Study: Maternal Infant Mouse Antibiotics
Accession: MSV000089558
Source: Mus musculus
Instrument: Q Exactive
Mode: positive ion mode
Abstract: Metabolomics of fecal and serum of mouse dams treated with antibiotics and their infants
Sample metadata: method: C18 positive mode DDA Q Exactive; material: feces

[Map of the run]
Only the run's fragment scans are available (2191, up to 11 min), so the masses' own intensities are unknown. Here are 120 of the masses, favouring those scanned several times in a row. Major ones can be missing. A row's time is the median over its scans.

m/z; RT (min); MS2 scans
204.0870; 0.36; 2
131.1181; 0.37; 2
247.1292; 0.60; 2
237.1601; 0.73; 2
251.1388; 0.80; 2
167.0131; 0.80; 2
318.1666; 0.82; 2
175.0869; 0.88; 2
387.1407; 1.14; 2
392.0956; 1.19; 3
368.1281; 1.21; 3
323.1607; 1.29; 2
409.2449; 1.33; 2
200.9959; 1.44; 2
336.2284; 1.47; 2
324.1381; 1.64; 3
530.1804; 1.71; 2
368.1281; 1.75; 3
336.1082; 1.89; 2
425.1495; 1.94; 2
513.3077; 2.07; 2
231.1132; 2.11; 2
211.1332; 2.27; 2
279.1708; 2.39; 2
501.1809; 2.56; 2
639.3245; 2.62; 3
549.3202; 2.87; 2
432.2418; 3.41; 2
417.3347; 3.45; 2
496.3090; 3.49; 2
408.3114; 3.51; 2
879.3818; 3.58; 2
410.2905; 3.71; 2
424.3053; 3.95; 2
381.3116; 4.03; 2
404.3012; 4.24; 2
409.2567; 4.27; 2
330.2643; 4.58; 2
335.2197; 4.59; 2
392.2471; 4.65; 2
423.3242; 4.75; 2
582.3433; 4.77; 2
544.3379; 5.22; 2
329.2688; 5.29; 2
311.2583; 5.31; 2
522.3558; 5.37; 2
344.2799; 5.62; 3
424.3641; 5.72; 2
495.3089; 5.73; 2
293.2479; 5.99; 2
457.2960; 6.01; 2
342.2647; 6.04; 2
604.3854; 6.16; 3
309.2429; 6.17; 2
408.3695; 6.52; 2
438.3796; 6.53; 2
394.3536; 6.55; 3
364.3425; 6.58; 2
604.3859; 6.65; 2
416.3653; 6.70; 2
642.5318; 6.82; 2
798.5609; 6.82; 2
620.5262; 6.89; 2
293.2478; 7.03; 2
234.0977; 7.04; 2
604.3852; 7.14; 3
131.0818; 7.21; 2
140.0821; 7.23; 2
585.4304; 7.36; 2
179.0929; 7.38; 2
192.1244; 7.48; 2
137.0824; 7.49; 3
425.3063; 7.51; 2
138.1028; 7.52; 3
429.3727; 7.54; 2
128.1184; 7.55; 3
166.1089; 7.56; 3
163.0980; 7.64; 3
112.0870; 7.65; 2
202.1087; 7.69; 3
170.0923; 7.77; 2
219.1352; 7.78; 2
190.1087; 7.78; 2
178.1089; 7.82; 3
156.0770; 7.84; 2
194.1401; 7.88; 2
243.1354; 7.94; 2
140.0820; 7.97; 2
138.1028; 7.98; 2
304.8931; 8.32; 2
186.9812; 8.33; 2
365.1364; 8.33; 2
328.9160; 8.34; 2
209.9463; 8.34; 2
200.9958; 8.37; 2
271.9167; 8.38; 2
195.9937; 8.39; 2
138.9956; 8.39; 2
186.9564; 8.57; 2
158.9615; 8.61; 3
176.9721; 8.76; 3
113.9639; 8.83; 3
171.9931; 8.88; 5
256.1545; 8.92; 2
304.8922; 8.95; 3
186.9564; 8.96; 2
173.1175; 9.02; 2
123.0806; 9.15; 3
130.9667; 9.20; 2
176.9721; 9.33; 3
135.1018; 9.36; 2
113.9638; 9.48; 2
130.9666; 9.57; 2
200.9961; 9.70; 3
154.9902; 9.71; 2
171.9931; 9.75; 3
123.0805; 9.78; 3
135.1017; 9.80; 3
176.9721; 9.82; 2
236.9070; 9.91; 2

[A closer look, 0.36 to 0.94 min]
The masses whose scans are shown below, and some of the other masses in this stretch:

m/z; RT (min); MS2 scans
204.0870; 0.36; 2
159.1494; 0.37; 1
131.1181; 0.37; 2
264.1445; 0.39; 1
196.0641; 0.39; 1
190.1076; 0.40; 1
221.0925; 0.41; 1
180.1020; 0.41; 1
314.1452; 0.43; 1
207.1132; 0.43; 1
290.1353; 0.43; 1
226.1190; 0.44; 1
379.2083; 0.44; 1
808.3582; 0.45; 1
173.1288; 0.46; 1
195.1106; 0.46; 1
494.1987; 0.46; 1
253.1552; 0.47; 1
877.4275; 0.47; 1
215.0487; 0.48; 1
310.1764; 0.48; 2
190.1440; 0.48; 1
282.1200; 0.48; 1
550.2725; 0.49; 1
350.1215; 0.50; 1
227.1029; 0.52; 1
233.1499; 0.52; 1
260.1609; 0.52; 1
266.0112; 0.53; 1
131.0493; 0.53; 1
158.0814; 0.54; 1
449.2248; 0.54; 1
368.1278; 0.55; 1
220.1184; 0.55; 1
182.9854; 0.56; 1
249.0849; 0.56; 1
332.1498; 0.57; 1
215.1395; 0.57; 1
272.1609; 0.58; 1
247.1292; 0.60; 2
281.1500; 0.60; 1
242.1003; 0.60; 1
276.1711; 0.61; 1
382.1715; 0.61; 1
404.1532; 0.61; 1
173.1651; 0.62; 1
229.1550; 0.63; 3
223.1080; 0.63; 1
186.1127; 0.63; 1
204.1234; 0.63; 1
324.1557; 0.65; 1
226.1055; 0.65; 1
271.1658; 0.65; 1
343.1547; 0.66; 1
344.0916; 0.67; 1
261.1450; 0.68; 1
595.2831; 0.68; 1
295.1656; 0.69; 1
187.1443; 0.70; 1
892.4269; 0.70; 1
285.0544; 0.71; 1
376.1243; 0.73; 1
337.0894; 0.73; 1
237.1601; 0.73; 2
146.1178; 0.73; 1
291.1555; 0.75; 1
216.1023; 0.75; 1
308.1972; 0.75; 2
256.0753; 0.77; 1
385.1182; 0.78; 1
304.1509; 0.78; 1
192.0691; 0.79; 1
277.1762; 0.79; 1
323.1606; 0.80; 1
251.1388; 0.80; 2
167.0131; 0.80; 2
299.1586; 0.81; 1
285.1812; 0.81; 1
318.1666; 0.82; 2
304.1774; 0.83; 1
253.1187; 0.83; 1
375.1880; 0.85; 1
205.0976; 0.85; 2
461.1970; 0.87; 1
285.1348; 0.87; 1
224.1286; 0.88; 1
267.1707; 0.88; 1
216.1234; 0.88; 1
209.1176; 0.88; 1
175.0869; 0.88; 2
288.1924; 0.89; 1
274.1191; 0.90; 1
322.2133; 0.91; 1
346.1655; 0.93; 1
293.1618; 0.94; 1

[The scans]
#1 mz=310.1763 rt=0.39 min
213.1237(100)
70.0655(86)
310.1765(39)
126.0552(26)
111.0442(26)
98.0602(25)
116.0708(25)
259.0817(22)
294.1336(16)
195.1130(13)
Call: Likely formula C15H23N3O4 ([M+H]+, ion C15H24N3O4+). (p = 0.77).
Peak formulas, by exact mass:
  70.0655 C4H8N+
  98.0602 C5H8NO+
  111.0442 C6H7O2+
  116.0708 C5H10NO2+
  126.0552 C6H8NO2+
  195.1130 C10H15N2O2+
  213.1237 C10H17N2O3+ (C5H7NO lost)
  310.1765 C15H24N3O4+ (precursor)
Structure candidates for C15H23N3O4 [M+H]+, most likely first:
  Pro-Pro-Pro, O=C(O)C1CCCN1C(=O)C1CCCN1C(=O)C1CCCN1: 39%
  CC=C(NC(=O)C1CCCN1C(=O)C1CCCN1)C(=O)OC (in silico): 6%
  not listed: 55%

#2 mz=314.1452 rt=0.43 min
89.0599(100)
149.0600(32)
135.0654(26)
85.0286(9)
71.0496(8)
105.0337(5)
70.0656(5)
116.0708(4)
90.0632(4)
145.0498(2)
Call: Likely formula C11H20O9 ([M+NH4]+, ion C11H24NO9+). (p = 0.99).
Peak formulas, by exact mass:
  71.0496 C4H7O+
  85.0286 C4H5O2+
  89.0599 C4H9O2+
  105.0337 C7H5O+
  135.0654 C5H11O4+
  149.0600 C9H9O2+

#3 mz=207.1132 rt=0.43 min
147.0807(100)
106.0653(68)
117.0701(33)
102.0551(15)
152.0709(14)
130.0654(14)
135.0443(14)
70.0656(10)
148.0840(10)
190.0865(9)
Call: Composition C11H15N2O2+; not identified further. (p = 0.97).
Peak formulas, by exact mass:
  70.0656 C4H8N+
  102.0551 C4H8NO2+
  106.0653 C7H8N+
  117.0701 C9H9+ (C2H6N2O2 lost)
  130.0654 C9H8N+ (C2H7NO2 lost)
  135.0443 C8H7O2+ (C3H8N2 lost)
  147.0807 C10H11O+ (CH4N2O lost)
  152.0709 C8H10NO2+ (C3H5N lost)
  190.0865 C11H12NO2+ (NH3 lost)

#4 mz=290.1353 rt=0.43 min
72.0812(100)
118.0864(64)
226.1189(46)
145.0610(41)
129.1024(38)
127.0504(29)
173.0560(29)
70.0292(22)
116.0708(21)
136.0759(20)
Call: Likely formula C11H19N3O6 ([M+H]+, ion C11H20N3O6+). (p = 0.97).
Peak formulas, by exact mass:
  70.0292 C3H4NO+
  72.0812 C4H10N+
  116.0708 C5H10NO2+
  118.0864 C5H12NO2+
  127.0504 C5H7N2O2+
  129.1024 C6H13N2O+
  136.0759 C8H10NO+
  145.0610 C5H9N2O3+
  173.0560 C6H9N2O4+
  226.1189 C10H16N3O3+ (CH2O2 + H2O lost)
Structure candidates for C11H19N3O6 [M+H]+, most likely first:
  Asp-Gly-Val, CC(C)C(NC(=O)CNC(=O)C(N)CC(=O)O)C(=O)O: 14%
  CC(C)C(NC(=O)CNC(=O)CC(N)C(=O)O)C(=O)O (in silico): 4%
  not listed: 82%

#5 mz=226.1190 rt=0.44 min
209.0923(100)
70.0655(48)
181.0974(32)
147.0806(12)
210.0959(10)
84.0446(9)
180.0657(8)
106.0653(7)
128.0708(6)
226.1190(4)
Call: Composition C10H16N3O3+; not identified further. (p = 1.00).
Peak formulas, by exact mass:
  70.0655 C4H8N+
  84.0446 C4H6NO+
  106.0653 C7H8N+
  128.0708 C6H10NO2+ (C4H6N2O lost)
  180.0657 C9H10NO3+ (CH6N2 lost)
  181.0974 C9H13N2O2+ (CH3NO lost)
  209.0923 C10H13N2O3+ (NH3 lost)
  226.1190 C10H16N3O3+ (precursor)

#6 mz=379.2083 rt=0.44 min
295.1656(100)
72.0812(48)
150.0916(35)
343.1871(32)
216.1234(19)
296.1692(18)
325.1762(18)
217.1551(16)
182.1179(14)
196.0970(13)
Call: Likely formula C16H30N2O8 ([M+H]+, ion C16H31N2O8+). (p = 0.99).
Peak formulas, by exact mass:
  72.0812 C4H10N+
  150.0916 C9H12NO+
  182.1179 C10H16NO2+
  196.0970 C10H14NO3+
  216.1234 C10H18NO4+
  217.1551 C10H21N2O3+
  295.1656 C15H23N2O4+
  325.1762 C16H25N2O5+ (3 H2O lost)
  343.1871 C16H27N2O6+ (2 H2O lost)
Structure candidates for C16H30N2O8 [M+H]+, most likely first:
  CC(C)C(NC(=O)C(NCC(=O)C(O)C(O)C(O)CO)C(C)C)C(=O)O (in silico): 12%
  CC(C)C(NC(=O)C(NCC1(O)OC(CO)C(O)C1O)C(C)C)C(=O)O (in silico): 4%
  not listed: 84%

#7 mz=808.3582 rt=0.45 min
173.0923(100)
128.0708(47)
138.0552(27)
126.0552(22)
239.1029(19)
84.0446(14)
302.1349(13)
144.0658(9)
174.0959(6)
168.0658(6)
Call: [M+H]+ of C32H53N7O17; a weak lead is CC(=O)NC1C(O)OC(CO)C(O)C1OC(C)C(=O)NC(C)C(=O)NC(CCC(=O)NC(CCCC(N)C(=O)O)C(=O)NC(C)C(=O)NC(C)C(=O)O)C(=O)O or something close to it. (p = 0.59).
Peak formulas, by exact mass:
  84.0446 C4H6NO+
  126.0552 C6H8NO2+
  128.0708 C6H10NO2+
  138.0552 C7H8NO2+
  144.0658 C6H10NO3+
  168.0658 C8H10NO3+
  173.0923 C7H13N2O3+
  239.1029 C11H15N2O4+
  302.1349 C12H20N3O6+

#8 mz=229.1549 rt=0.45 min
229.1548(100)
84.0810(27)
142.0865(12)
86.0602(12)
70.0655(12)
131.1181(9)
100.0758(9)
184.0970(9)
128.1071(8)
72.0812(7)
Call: Best ion formula, uncertain: C11H21N2O3+. (p = 0.67).
Peak formulas, by exact mass:
  70.0655 C4H8N+
  72.0812 C4H10N+
  84.0810 C5H10N+
  86.0602 C4H8NO+
  100.0758 C5H10NO+
  128.1071 C7H14NO+
  131.1181 C6H15N2O+ (C5H6O2 lost)
  142.0865 C7H12NO2+ (C4H9NO lost)
  184.0970 C9H14NO3+ (C2H7N lost)
  229.1548 C11H21N2O3+ (precursor)

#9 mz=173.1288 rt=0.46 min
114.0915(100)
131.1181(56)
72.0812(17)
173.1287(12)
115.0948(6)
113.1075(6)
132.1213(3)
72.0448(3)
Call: Neutral formula C8H16N2O2 ([M+H]+); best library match N-(4-acetamidobutyl)acetamide, SMILES CC(=O)NCCCCNC(C)=O. Stereochemistry is not determined.
Peak formulas, by exact mass:
  72.0448 C3H6NO+
  72.0812 C4H10N+
  113.1075 C6H13N2+ (C2H4O2 lost)
  114.0915 C6H12NO+ from *CCCCNC(C)=O
  131.1181 C6H15N2O+ (C2H2O lost)
  173.1287 C8H17N2O2+ (precursor)

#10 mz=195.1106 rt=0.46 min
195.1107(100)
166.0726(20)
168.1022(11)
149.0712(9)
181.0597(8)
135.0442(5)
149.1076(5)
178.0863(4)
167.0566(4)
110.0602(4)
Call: Elutes with scan 9, and the two masses fit one molecule, C8H16N2O2, as [M+H]+ there and [M+Na]+ here. That would make the ion C8H16N2NaO2+.

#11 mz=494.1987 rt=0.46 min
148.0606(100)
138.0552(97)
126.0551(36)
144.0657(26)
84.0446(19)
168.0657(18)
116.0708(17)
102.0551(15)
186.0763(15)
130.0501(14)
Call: [M+H]+ of C19H31N3O12; a weak lead is CC(=O)NC1C(O)OC(CO)C(O)C1OC(C)C(=O)NC(C)C(=O)NC(CCC(=O)O)C(=O)O or something close to it. (p = 0.59).
Peak formulas, by exact mass:
  84.0446 C4H6NO+
  102.0551 C4H8NO2+
  116.0708 C5H10NO2+
  126.0551 C6H8NO2+
  130.0501 C5H8NO3+
  138.0552 C7H8NO2+
  144.0657 C6H10NO3+
  148.0606 C5H10NO4+
  168.0657 C8H10NO3+
  186.0763 C8H12NO4+

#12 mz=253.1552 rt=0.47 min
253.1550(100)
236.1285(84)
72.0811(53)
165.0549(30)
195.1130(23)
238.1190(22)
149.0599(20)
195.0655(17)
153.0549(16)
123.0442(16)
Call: [M+H]+ of C13H20N2O3, probably N-(4-aminobutyl)-3-(3,4-dihydroxyphenyl)propanimidic acid, NCCCCNC(=O)CCc1ccc(O)c(O)c1. (p = 0.71). Likely class: Phenols.
Peak formulas, by exact mass:
  72.0811 C4H10N+ from *CCCCN
  123.0442 C7H7O2+ from *Cc1ccc(O)c(O)c1
  149.0599 C9H9O2+
  153.0549 C8H9O3+
  165.0549 C9H9O3+ from *C(=O)CCc1ccc(O)c(O)c1
  195.1130 C10H15N2O2+ (C3H6O lost)
  236.1285 C13H18NO3+ (NH3 lost)
  253.1550 C13H21N2O3+ (precursor)
Structure candidates for C13H20N2O3 [M+H]+, most likely first:
  N-(4-aminobutyl)-3-(3,4-dihydroxyphenyl)propanimidic acid, NCCCCNC(=O)CCc1ccc(O)c(O)c1: 71%
  not listed: 29%

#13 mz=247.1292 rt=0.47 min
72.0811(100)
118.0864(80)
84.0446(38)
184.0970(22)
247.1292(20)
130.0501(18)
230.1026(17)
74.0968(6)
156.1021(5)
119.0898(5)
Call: [M+H]+ of C10H18N2O5, probably gamma-glutamylvaline, CC(C)C(NC(=O)CCC(N)C(=O)O)C(=O)O. (p = 0.71). Likely class: Carboxylic acids and derivatives.
Peak formulas, by exact mass:
  72.0811 C4H10N+ valine immonium
  74.0968 C4H12N+
  84.0446 C4H6NO+
  118.0864 C5H12NO2+ from *NC(C(=O)O)C(C)C
  130.0501 C5H8NO3+ from *C(=O)CCC(N)C(=O)O
  156.1021 C8H14NO2+ (C2H5NO3 lost)
  184.0970 C9H14NO3+ (CH5NO2 lost)
  230.1026 C10H16NO5+ (NH3 lost)
  247.1292 C10H19N2O5+ (precursor)
Structure candidates for C10H18N2O5 [M+H]+, most likely first:
  gamma-glutamylvaline, CC(C)C(NC(=O)CCC(N)C(=O)O)C(=O)O: 71%
  2-amino-5-[[(1S)-1-carboxybutyl]amino]-5-oxopentanoic acid, CCCC(NC(=O)CCC(N)C(=O)O)C(=O)O: 4%
  not listed: 25%

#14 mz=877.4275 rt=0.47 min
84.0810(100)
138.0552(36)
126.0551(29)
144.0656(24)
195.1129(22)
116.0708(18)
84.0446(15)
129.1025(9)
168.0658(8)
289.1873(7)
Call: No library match. Formula: undetermined. Small ions: 168.0658 C8H10NO3+, 144.0656 C6H10NO3+, 138.0552 C7H8NO2+, 129.1025 C6H13N2O+, 126.0551 C6H8NO2+, 116.0708 C5H10NO2+, 84.0810 C5H10N+, 84.0446 C4H6NO+. Often a marker: 84.0810 (lysine or pipecolate immonium), 84.0446 (glutamate or glutamine fragment); isomers are possible.

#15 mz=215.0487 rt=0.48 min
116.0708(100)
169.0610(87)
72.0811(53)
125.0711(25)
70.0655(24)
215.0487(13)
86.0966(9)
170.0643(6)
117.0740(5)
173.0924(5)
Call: Best ion formula, uncertain: C8H11N2O3S+. The call may need more than this one scan. (p = 0.66).
Peak formulas, by exact mass:
  70.0655 C4H8N+
  116.0708 C5H10NO2+ (C3HNOS lost)
  125.0711 C6H9N2O+ (C2H2O2S lost)
  169.0610 C7H9N2O3+ (CH2S lost)
  215.0487 C8H11N2O3S+ (precursor)

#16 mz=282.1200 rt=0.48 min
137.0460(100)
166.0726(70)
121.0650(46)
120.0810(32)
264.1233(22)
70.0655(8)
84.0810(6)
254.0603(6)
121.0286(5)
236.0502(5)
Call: Likely formula C11H15N5O4 ([M+H]+, ion C11H16N5O4+). (p = 0.95).
Peak formulas, by exact mass:
  70.0655 C4H8N+
  84.0810 C5H10N+
  120.0810 C8H10N+
  121.0286 C7H5O2+
  121.0650 C8H9O+
  137.0460 C5H5N4O+
  166.0726 C6H8N5O+

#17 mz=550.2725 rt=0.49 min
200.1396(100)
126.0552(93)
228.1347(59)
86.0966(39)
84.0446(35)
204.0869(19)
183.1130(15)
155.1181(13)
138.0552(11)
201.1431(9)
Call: Likely formula C22H39N5O11 ([M+H]+, ion C22H40N5O11+). (p = 0.98).
Peak formulas, by exact mass:
  84.0446 C4H6NO+
  86.0966 C5H12N+
  126.0552 C6H8NO2+
  138.0552 C7H8NO2+
  155.1181 C8H15N2O+
  183.1130 C9H15N2O2+
  200.1396 C9H18N3O2+
  204.0869 C8H14NO5+
  228.1347 C10H18N3O3+
Structure candidates for C22H39N5O11 [M+H]+, most likely first:
  CCC(C)C(NC(=O)C(N)CC(=O)NC1OC(CO)C(O)C(O)C1NC(C)=O)C(=O)NC(C(=O)O)C(C)O (in silico): 8%
  CCC(C)C(NC(=O)C(N)CC(N)=O)C(=O)NC(C(=O)O)C(C)OC1OC(CO)C(O)C(O)C1NC(C)=O (in silico): 3%
  not listed: 89%

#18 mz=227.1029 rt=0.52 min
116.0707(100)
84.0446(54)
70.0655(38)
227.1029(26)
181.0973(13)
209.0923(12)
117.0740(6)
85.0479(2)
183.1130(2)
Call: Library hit: PyroGlu-Pro; C10H14N2O4; [M+H]+; O=C1CCC(C(=O)N2CCCC2C(=O)O)N1.
Peak formulas, by exact mass:
  70.0655 C4H8N+ pyrrolinium (proline/pyrrolidine immonium)
  84.0446 C4H6NO+ from *C1CCC(=O)N1
  116.0707 C5H10NO2+
  181.0973 C9H13N2O2+ (CH2O2 lost)
  183.1130 C9H15N2O2+ (CO2 lost)
  209.0923 C10H13N2O3+ (H2O lost)
  227.1029 C10H15N2O4+ (precursor)

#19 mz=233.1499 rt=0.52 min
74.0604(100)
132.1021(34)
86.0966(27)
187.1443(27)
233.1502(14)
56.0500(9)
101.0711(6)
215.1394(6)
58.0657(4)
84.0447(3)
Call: Composition C10H21N2O4+; not identified further. (p = 1.00).
Peak formulas, by exact mass:
  56.0500 C3H6N+
  74.0604 C3H8NO+
  86.0966 C5H12N+
  101.0711 C4H9N2O+
  132.1021 C6H14NO2+
  187.1443 C9H19N2O2+ (CH2O2 lost)
  215.1394 C10H19N2O3+ (H2O lost)
  233.1502 C10H21N2O4+ (precursor)

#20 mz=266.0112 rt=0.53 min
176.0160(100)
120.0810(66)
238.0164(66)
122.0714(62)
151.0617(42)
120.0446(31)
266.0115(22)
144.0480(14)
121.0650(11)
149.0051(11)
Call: Probably not a sample metabolite as such: iron adduct ion, FeC10H12NO4+. A better scan would help confirm this. (p = 0.72)

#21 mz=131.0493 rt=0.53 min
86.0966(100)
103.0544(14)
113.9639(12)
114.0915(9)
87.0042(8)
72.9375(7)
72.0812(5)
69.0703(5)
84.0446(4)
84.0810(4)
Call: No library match. Formula: undetermined. Neutral losses: CO to 103.0544. Small ions: 103.0544 C8H7+.

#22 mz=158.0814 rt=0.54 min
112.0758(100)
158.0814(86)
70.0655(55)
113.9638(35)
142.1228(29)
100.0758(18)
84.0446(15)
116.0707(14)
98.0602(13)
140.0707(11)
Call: [M+H]+ of C7H11NO3, probably N-acetylproline, CC(=O)N1CCCC1C(=O)O. (p = 0.71).
Peak formulas, by exact mass:
  70.0655 C4H8N+ pyrrolinium (proline/pyrrolidine immonium)
  84.0446 C4H6NO+ (C3H6O2 lost)
  98.0602 C5H8NO+ (C2H4O2 lost)
  100.0758 C5H10NO+ (C2H2O2 lost)
  112.0758 C6H10NO+ (CH2O2 lost)
  116.0707 C5H10NO2+ (C2H2O lost)
  140.0707 C7H10NO2+ (H2O lost)
  158.0814 C7H12NO3+ (precursor)
Structure candidates for C7H11NO3 [M+H]+, most likely first:
  N-acetylproline, CC(=O)N1CCCC1C(=O)O: 71%
  not listed: 29%

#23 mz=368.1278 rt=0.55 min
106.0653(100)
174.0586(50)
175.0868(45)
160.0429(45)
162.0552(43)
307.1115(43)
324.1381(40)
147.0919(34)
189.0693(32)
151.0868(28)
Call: [M+H]+ of C16H21N3O5S; a weak lead is CC1(C)SC(C(NC(=O)C(N)c2ccccc2)C(=O)O)NC1C(=O)O or something close to it. (p = 0.58).
Peak formulas, by exact mass:
  106.0653 C7H8N+
  147.0919 C9H11N2+
  151.0868 C8H11N2O+
  160.0429 C6H10NO2S+
  162.0552 C9H8NO2+
  174.0586 C7H12NO2S+
  175.0868 C10H11N2O+
  307.1115 C15H19N2O3S+ (CH3NO2 lost)
  324.1381 C15H22N3O3S+ (CO2 lost)

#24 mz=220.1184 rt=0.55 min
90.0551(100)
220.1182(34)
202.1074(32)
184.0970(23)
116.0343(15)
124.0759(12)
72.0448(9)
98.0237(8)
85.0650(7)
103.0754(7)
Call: C9H17NO5, seen as [M+H]+. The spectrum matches pantothenic acid, CC(C)(CO)C(O)C(=O)NCCC(=O)O (MSI level 2). Stereochemistry is not determined.
Peak formulas, by exact mass:
  72.0448 C3H6NO+
  85.0650 C5H9O+
  90.0551 C3H8NO2+
  98.0237 C4H4NO2+
  103.0754 C5H11O2+ from *C(O)C(C)(C)CO
  116.0343 C4H6NO3+ from *C(=O)NCCC(=O)O
  124.0759 C7H10NO+
  184.0970 C9H14NO3+ (2 H2O lost)
  202.1074 C9H16NO4+ (H2O lost)
  220.1182 C9H18NO5+ (precursor)

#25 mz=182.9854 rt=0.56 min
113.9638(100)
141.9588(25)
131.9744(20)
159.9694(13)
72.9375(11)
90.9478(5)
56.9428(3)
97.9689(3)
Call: Likely inorganic or metal-containing ion. (p = 0.80)

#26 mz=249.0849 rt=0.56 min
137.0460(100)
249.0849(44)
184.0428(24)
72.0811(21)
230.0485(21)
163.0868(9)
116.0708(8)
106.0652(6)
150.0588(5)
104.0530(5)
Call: Comes out with scan 18, and together they fit one molecule, C10H14N2O4, as [M+H]+ there and [M+Na]+ here. The ion is then C10H14N2NaO4+.

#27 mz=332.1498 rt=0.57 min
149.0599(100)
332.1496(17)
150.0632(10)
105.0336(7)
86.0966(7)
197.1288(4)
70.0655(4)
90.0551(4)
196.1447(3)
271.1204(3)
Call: Likely Diethylene glycol dibenzoate, O=C(OCCOCCOC(=O)c1ccccc1)c1ccccc1 or a close isomer (C18H18O5, [M+NH4]+). (p = 0.85).
Peak formulas, by exact mass:
  105.0336 C7H5O+
  149.0599 C9H9O2+
  332.1496 C18H22NO5+ (precursor)
Structure candidates for C18H18O5 [M+NH4]+, most likely first:
  Diethylene glycol dibenzoate, O=C(OCCOCCOC(=O)c1ccccc1)c1ccccc1: 47%
  not listed: 53%

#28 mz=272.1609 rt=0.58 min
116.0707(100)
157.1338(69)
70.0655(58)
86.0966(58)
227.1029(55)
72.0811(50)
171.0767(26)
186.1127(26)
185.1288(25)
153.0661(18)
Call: Likely formula C12H21N3O4 ([M+H]+, ion C12H22N3O4+). (p = 0.83).
Peak formulas, by exact mass:
  70.0655 C4H8N+
  72.0811 C4H10N+
  86.0966 C5H12N+
  116.0707 C5H10NO2+
  153.0661 C7H9N2O2+
  157.1338 C8H17N2O+
  171.0767 C7H11N2O3+
  185.1288 C9H17N2O2+ (C3H5NO2 lost)
  186.1127 C9H16NO3+ (C3H6N2O lost)
  227.1029 C10H15N2O4+ (C2H7N lost)

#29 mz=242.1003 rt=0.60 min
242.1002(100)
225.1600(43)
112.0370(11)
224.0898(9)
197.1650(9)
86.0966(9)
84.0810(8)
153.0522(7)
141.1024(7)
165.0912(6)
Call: Appears at about the same time as scan 24, and together they fit one molecule, C9H17NO5, as [M+H]+ there and [M+Na]+ here. The ion is then C9H17NNaO5+.

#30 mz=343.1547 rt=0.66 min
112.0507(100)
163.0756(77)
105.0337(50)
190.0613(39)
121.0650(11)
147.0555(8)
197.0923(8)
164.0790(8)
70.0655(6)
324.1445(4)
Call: Composition C20H23O5+; not identified further.

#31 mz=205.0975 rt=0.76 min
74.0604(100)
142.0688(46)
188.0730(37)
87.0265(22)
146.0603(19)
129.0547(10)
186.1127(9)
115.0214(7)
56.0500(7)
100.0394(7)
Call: Composition C11H13N2O2+; not identified further. (p = 1.00).
Peak formulas, by exact mass:
  56.0500 C3H6N+
  74.0604 C3H8NO+
  100.0394 C4H6NO2+
  146.0603 C9H8NO+ (C2H5NO lost)

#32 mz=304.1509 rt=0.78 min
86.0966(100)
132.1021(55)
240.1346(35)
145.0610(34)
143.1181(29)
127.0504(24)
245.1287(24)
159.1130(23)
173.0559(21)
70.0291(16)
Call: Likely formula C12H21N3O6 ([M+H]+, ion C12H22N3O6+). (p = 0.96).
Peak formulas, by exact mass:
  70.0291 C3H4NO+
  86.0966 C5H12N+
  127.0504 C5H7N2O2+
  132.1021 C6H14NO2+
  143.1181 C7H15N2O+
  145.0610 C5H9N2O3+
  159.1130 C7H15N2O2+
  173.0559 C6H9N2O4+
  240.1346 C11H18N3O3+ (CH2O2 + H2O lost)
Structure candidates for C12H21N3O6 [M+H]+, most likely first:
  Asp-Gly-Leu, CC(C)CC(NC(=O)CNC(=O)C(N)CC(=O)O)C(=O)O: 16%
  Asp-Gly-Ile, CCC(C)C(NC(=O)CNC(=O)C(N)CC(=O)O)C(=O)O: 9%
  not listed: 75%

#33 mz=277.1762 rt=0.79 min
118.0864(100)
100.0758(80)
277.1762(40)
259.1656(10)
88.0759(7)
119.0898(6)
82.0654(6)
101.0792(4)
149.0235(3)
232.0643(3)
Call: Likely formula C12H24N2O5 ([M+H]+, ion C12H25N2O5+). (p = 0.99).
Peak formulas, by exact mass:
  82.0654 C5H8N+
  88.0759 C4H10NO+
  100.0758 C5H10NO+
  118.0864 C5H12NO2+
  259.1656 C12H23N2O4+ (H2O lost)
  277.1762 C12H25N2O5+ (precursor)

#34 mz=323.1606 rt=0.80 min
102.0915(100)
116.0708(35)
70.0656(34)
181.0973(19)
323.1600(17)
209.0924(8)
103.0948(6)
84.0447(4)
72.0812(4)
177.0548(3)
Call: Composition C16H23N2O5+; not identified further. (p = 0.98).
Peak formulas, by exact mass:
  70.0656 C4H8N+
  84.0447 C4H6NO+
  102.0915 C5H12NO+
  116.0708 C5H10NO2+
  181.0973 C9H13N2O2+
  209.0924 C10H13N2O3+
  323.1600 C16H23N2O5+ (precursor)

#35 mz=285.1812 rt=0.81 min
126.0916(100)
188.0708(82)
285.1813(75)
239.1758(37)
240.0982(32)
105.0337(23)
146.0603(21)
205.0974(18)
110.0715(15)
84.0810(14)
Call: Composition C14H25N2O4+; not identified further. (p = 0.92).
Peak formulas, by exact mass:
  84.0810 C5H10N+
  105.0337 C7H5O+
  126.0916 C7H12NO+
  146.0603 C9H8NO+
  205.0974 C11H13N2O2+
  239.1758 C13H23N2O2+ (CH2O2 lost)
  285.1813 C14H25N2O4+ (precursor)

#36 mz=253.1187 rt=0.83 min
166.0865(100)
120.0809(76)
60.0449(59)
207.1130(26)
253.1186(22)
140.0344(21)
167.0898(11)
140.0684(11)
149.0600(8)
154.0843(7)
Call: Formula C12H16N2O4, ion [M+H]+. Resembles Ser-phe (c1ccc(CC(NC(=O)C(N)CO)C(=O)O)cc1) but not peak for peak; possibly an isomer.
Peak formulas, by exact mass:
  60.0449 C2H6NO+
  120.0809 C8H10N+
  149.0600 C9H9O2+
  166.0865 C9H12NO2+ (C3H5NO2 lost)
  207.1130 C11H15N2O2+ (CH2O2 lost)
  253.1186 C12H17N2O4+ (precursor)

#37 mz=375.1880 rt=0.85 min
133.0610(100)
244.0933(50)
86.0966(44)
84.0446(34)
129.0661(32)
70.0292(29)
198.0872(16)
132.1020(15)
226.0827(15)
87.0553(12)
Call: Likely formula C15H26N4O7 ([M+H]+, ion C15H27N4O7+). (p = 0.98).
Peak formulas, by exact mass:
  70.0292 C3H4NO+
  84.0446 C4H6NO+
  86.0966 C5H12N+
  87.0553 C3H7N2O+
  129.0661 C5H9N2O2+
  132.1020 C6H14NO2+
  133.0610 C4H9N2O3+
  198.0872 C8H12N3O3+
  226.0827 C9H12N3O4+
  244.0933 C9H14N3O5+

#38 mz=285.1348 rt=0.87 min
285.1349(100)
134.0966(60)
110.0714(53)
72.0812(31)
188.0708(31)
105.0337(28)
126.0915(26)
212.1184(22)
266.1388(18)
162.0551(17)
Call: Best ion formula, uncertain: C15H17N4O2+. (p = 0.78).
Peak formulas, by exact mass:
  72.0812 C4H10N+
  105.0337 C7H5O+
  110.0714 C5H8N3+
  126.0915 C7H12NO+
  134.0966 C9H12N+
  162.0551 C9H8NO2+
  188.0708 C11H10NO2+ (C4H7N3 lost)
  212.1184 C13H14N3+ (C2H3NO2 lost)
  285.1349 C15H17N4O2+ (precursor)

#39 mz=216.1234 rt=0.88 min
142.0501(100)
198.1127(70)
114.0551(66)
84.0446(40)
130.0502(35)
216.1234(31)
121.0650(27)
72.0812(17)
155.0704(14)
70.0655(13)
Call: Likely formula C10H17NO4 ([M+H]+, ion C10H18NO4+). (p = 0.96).
Peak formulas, by exact mass:
  70.0655 C4H8N+
  72.0812 C4H10N+
  84.0446 C4H6NO+
  114.0551 C5H8NO2+
  121.0650 C8H9O+
  130.0502 C5H8NO3+ (C5H10O lost)
  142.0501 C6H8NO3+ (C4H10O lost)
  155.0704 C8H11O3+ (C2H7NO lost)
  198.1127 C10H16NO3+ (H2O lost)
  216.1234 C10H18NO4+ (precursor)
Structure candidates for C10H17NO4 [M+H]+, most likely first:
  CC(C)(O)CCN1C(=O)CCC1C(=O)O: 42%
  not listed: 58%

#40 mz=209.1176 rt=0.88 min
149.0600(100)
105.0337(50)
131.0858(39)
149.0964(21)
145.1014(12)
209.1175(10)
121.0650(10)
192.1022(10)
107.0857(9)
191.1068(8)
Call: Composition C12H17O3+; not identified further. (p = 0.99).
Peak formulas, by exact mass:
  105.0337 C7H5O+
  107.0857 C8H11+
  121.0650 C8H9O+ (C4H8O2 lost)
  131.0858 C10H11+ (C2H6O3 lost)
  145.1014 C11H13+ (CH2O2 + H2O lost)
  149.0600 C9H9O2+ (C3H8O lost)
  149.0964 C10H13O+ (C2H4O2 lost)
  191.1068 C12H15O2+ (H2O lost)
  209.1175 C12H17O3+ (precursor)

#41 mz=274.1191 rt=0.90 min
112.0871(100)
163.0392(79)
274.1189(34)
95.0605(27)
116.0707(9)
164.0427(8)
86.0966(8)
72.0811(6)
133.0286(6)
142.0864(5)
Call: Likely formula C14H15N3O3 ([M+H]+, ion C14H16N3O3+). (p = 0.99).
Peak formulas, by exact mass:
  72.0811 C4H10N+
  95.0605 C5H7N2+
  112.0871 C5H10N3+
  116.0707 C5H10NO2+
  133.0286 C8H5O2+
  142.0864 C7H12NO2+
  163.0392 C9H7O3+
  274.1189 C14H16N3O3+ (precursor)
Structure candidates for C14H15N3O3 [M+H]+, most likely first:
  O=C(C=Cc1ccc(O)c(O)c1)NCCc1cnc[nH]1 (in silico): 14%
  not listed: 86%

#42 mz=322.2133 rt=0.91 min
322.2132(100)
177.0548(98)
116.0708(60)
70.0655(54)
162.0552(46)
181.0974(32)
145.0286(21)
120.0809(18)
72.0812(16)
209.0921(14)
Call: Likely formula C17H27N3O3 ([M+H]+, ion C17H28N3O3+). (p = 0.97).
Peak formulas, by exact mass:
  70.0655 C4H8N+
  72.0812 C4H10N+
  116.0708 C5H10NO2+
  120.0809 C8H10N+
  145.0286 C9H5O2+
  162.0552 C9H8NO2+
  177.0548 C10H9O3+
  181.0974 C9H13N2O2+
  209.0921 C10H13N2O3+
  322.2132 C17H28N3O3+ (precursor)
Structure candidates for C17H27N3O3 [M+H]+, most likely first:
  COc1cc(C=CC(=O)NCCCCNCCCN)ccc1O: 26%
  COc1cc(C=CC(=O)NCCCNCCCCN)ccc1O (in silico): 5%
  not listed: 69%

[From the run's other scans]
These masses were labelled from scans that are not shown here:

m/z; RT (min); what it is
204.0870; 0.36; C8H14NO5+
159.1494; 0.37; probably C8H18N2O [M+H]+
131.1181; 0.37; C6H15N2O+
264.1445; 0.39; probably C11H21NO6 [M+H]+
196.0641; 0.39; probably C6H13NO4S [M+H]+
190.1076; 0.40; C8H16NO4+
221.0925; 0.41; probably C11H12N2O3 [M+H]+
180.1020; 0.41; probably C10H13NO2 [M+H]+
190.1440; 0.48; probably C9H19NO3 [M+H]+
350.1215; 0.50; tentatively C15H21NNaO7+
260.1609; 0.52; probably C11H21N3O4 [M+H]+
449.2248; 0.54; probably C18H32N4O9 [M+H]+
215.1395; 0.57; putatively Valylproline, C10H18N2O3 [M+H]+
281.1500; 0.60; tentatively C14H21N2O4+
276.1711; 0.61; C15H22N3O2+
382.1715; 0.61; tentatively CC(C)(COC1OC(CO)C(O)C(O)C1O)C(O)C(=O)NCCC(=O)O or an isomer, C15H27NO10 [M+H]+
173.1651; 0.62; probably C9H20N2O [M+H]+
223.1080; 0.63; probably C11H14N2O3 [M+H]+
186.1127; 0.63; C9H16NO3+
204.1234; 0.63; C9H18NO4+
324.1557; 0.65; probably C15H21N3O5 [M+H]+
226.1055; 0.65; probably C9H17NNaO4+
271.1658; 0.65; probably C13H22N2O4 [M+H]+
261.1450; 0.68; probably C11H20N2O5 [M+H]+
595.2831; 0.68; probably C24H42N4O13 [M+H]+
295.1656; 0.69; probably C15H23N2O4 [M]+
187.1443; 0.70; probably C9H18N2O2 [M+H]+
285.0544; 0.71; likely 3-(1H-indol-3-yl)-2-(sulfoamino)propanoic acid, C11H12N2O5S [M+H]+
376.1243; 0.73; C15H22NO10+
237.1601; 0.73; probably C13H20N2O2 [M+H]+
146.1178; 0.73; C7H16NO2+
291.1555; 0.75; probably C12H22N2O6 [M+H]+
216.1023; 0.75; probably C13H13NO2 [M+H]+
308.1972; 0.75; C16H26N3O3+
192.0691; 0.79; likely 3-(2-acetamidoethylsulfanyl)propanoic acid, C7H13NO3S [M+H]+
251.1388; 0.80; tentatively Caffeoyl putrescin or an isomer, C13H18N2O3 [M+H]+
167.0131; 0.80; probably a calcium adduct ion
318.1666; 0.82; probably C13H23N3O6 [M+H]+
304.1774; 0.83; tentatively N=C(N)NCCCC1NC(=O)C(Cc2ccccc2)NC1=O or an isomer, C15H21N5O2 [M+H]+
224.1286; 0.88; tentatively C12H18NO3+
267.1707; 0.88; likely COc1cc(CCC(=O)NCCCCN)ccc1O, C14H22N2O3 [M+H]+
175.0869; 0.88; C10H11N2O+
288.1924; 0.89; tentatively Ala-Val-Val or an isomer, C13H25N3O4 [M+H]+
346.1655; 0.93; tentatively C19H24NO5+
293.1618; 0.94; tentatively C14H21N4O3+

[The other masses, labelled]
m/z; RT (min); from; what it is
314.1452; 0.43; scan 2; probably C11H20O9 [M+NH4]+
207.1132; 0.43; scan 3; C11H15N2O2+
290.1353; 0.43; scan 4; probably C11H19N3O6 [M+H]+
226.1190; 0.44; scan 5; C10H16N3O3+
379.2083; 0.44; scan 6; probably C16H30N2O8 [M+H]+
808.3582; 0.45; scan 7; tentatively CC(=O)NC1C(O)OC(CO)C(O)C1OC(C)C(=O)NC(C)C(=O)NC(CCC(=O)NC(CCCC(N)C(=O)O)C(=O)NC(C)C(=O)NC(C)C(=O)O)C(=O)O or an isomer, C32H53N7O17 [M+H]+
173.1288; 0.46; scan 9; putatively N-(4-acetamidobutyl)acetamide, C8H16N2O2 [M+H]+
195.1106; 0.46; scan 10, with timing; probably [M+Na]+ of the molecule that gives 173.1288 (putatively N-(4-acetamidobutyl)acetamide)
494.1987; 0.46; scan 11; tentatively CC(=O)NC1C(O)OC(CO)C(O)C1OC(C)C(=O)NC(C)C(=O)NC(CCC(=O)O)C(=O)O or an isomer, C19H31N3O12 [M+H]+
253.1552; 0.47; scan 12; likely N-(4-aminobutyl)-3-(3,4-dihydroxyphenyl)propanimidic acid, C13H20N2O3 [M+H]+
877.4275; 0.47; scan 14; not assigned
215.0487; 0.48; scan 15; tentatively C8H11N2O3S+
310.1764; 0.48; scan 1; probably C15H23N3O4 [M+H]+
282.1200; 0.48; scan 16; probably C11H15N5O4 [M+H]+
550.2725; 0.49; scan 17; probably C22H39N5O11 [M+H]+
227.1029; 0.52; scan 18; putatively PyroGlu-Pro, C10H14N2O4 [M+H]+
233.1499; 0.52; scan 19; C10H21N2O4+
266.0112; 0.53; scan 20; probably an iron adduct ion
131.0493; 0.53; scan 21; not assigned
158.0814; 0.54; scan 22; likely N-acetylproline, C7H11NO3 [M+H]+
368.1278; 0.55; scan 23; tentatively CC1(C)SC(C(NC(=O)C(N)c2ccccc2)C(=O)O)NC1C(=O)O or an isomer, C16H21N3O5S [M+H]+
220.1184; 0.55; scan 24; putatively pantothenic acid, C9H17NO5 [M+H]+
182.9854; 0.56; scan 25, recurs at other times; probably an inorganic or metal-containing ion (perhaps background, or a peak's tail)
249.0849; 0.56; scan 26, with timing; probably [M+Na]+ of the molecule that gives 227.1029 (putatively PyroGlu-Pro)
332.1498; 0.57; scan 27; likely Diethylene glycol dibenzoate or an isomer, C18H18O5 [M+NH4]+, usually a lab contaminant
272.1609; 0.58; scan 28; probably C12H21N3O4 [M+H]+
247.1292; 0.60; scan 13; likely gamma-glutamylvaline, C10H18N2O5 [M+H]+
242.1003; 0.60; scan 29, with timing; probably [M+Na]+ of the molecule that gives 220.1184 (putatively pantothenic acid)
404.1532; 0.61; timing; probably [M+Na]+ of the molecule that gives 382.1715 (C15H27NO10)
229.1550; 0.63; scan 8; tentatively C11H21N2O3+
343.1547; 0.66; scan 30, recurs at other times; probably C20H23O5+ (perhaps background, or a peak's tail)
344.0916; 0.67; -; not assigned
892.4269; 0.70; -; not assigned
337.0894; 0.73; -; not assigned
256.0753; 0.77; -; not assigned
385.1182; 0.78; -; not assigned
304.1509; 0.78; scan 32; probably C12H21N3O6 [M+H]+
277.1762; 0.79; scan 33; probably C12H24N2O5 [M+H]+
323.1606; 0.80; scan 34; C16H23N2O5+
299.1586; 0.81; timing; probably [M+Na]+ of the molecule that gives 277.1762 (C12H24N2O5)
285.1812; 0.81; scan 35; C14H25N2O4+
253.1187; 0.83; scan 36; tentatively Ser-phe or an isomer, C12H16N2O4 [M+H]+
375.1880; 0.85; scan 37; probably C15H26N4O7 [M+H]+
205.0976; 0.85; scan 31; C11H13N2O2+
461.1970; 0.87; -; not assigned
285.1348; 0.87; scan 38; tentatively C15H17N4O2+
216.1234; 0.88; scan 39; probably C10H17NO4 [M+H]+
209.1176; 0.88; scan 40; C12H17O3+
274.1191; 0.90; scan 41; probably C14H15N3O3 [M+H]+
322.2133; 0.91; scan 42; probably C17H27N3O3 [M+H]+

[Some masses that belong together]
- At 0.46 min, 2 masses probably come from one molecule, putatively N-(4-acetamidobutyl)acetamide (C8H16N2O2): 173.1288 [M+H]+ and 195.1106 [M+Na]+.
- At 0.52 min, 2 masses probably come from one molecule, putatively PyroGlu-Pro (C10H14N2O4): 227.1029 [M+H]+ and 249.0849 [M+Na]+.
- At 0.55 min, 2 masses probably come from one molecule, putatively pantothenic acid (C9H17NO5): 220.1184 [M+H]+ and 242.1003 [M+Na]+.
- At 0.61 min, 2 masses probably come from one molecule, tentatively CC(C)(COC1OC(CO)C(O)C(O)C1O)C(O)C(=O)NCCC(=O)O or an isomer (C15H27NO10): 382.1715 [M+H]+ and 404.1532 [M+Na]+.
- At 0.79 min, 2 masses probably come from one molecule, C12H24N2O5: 277.1762 [M+H]+ and 299.1586 [M+Na]+.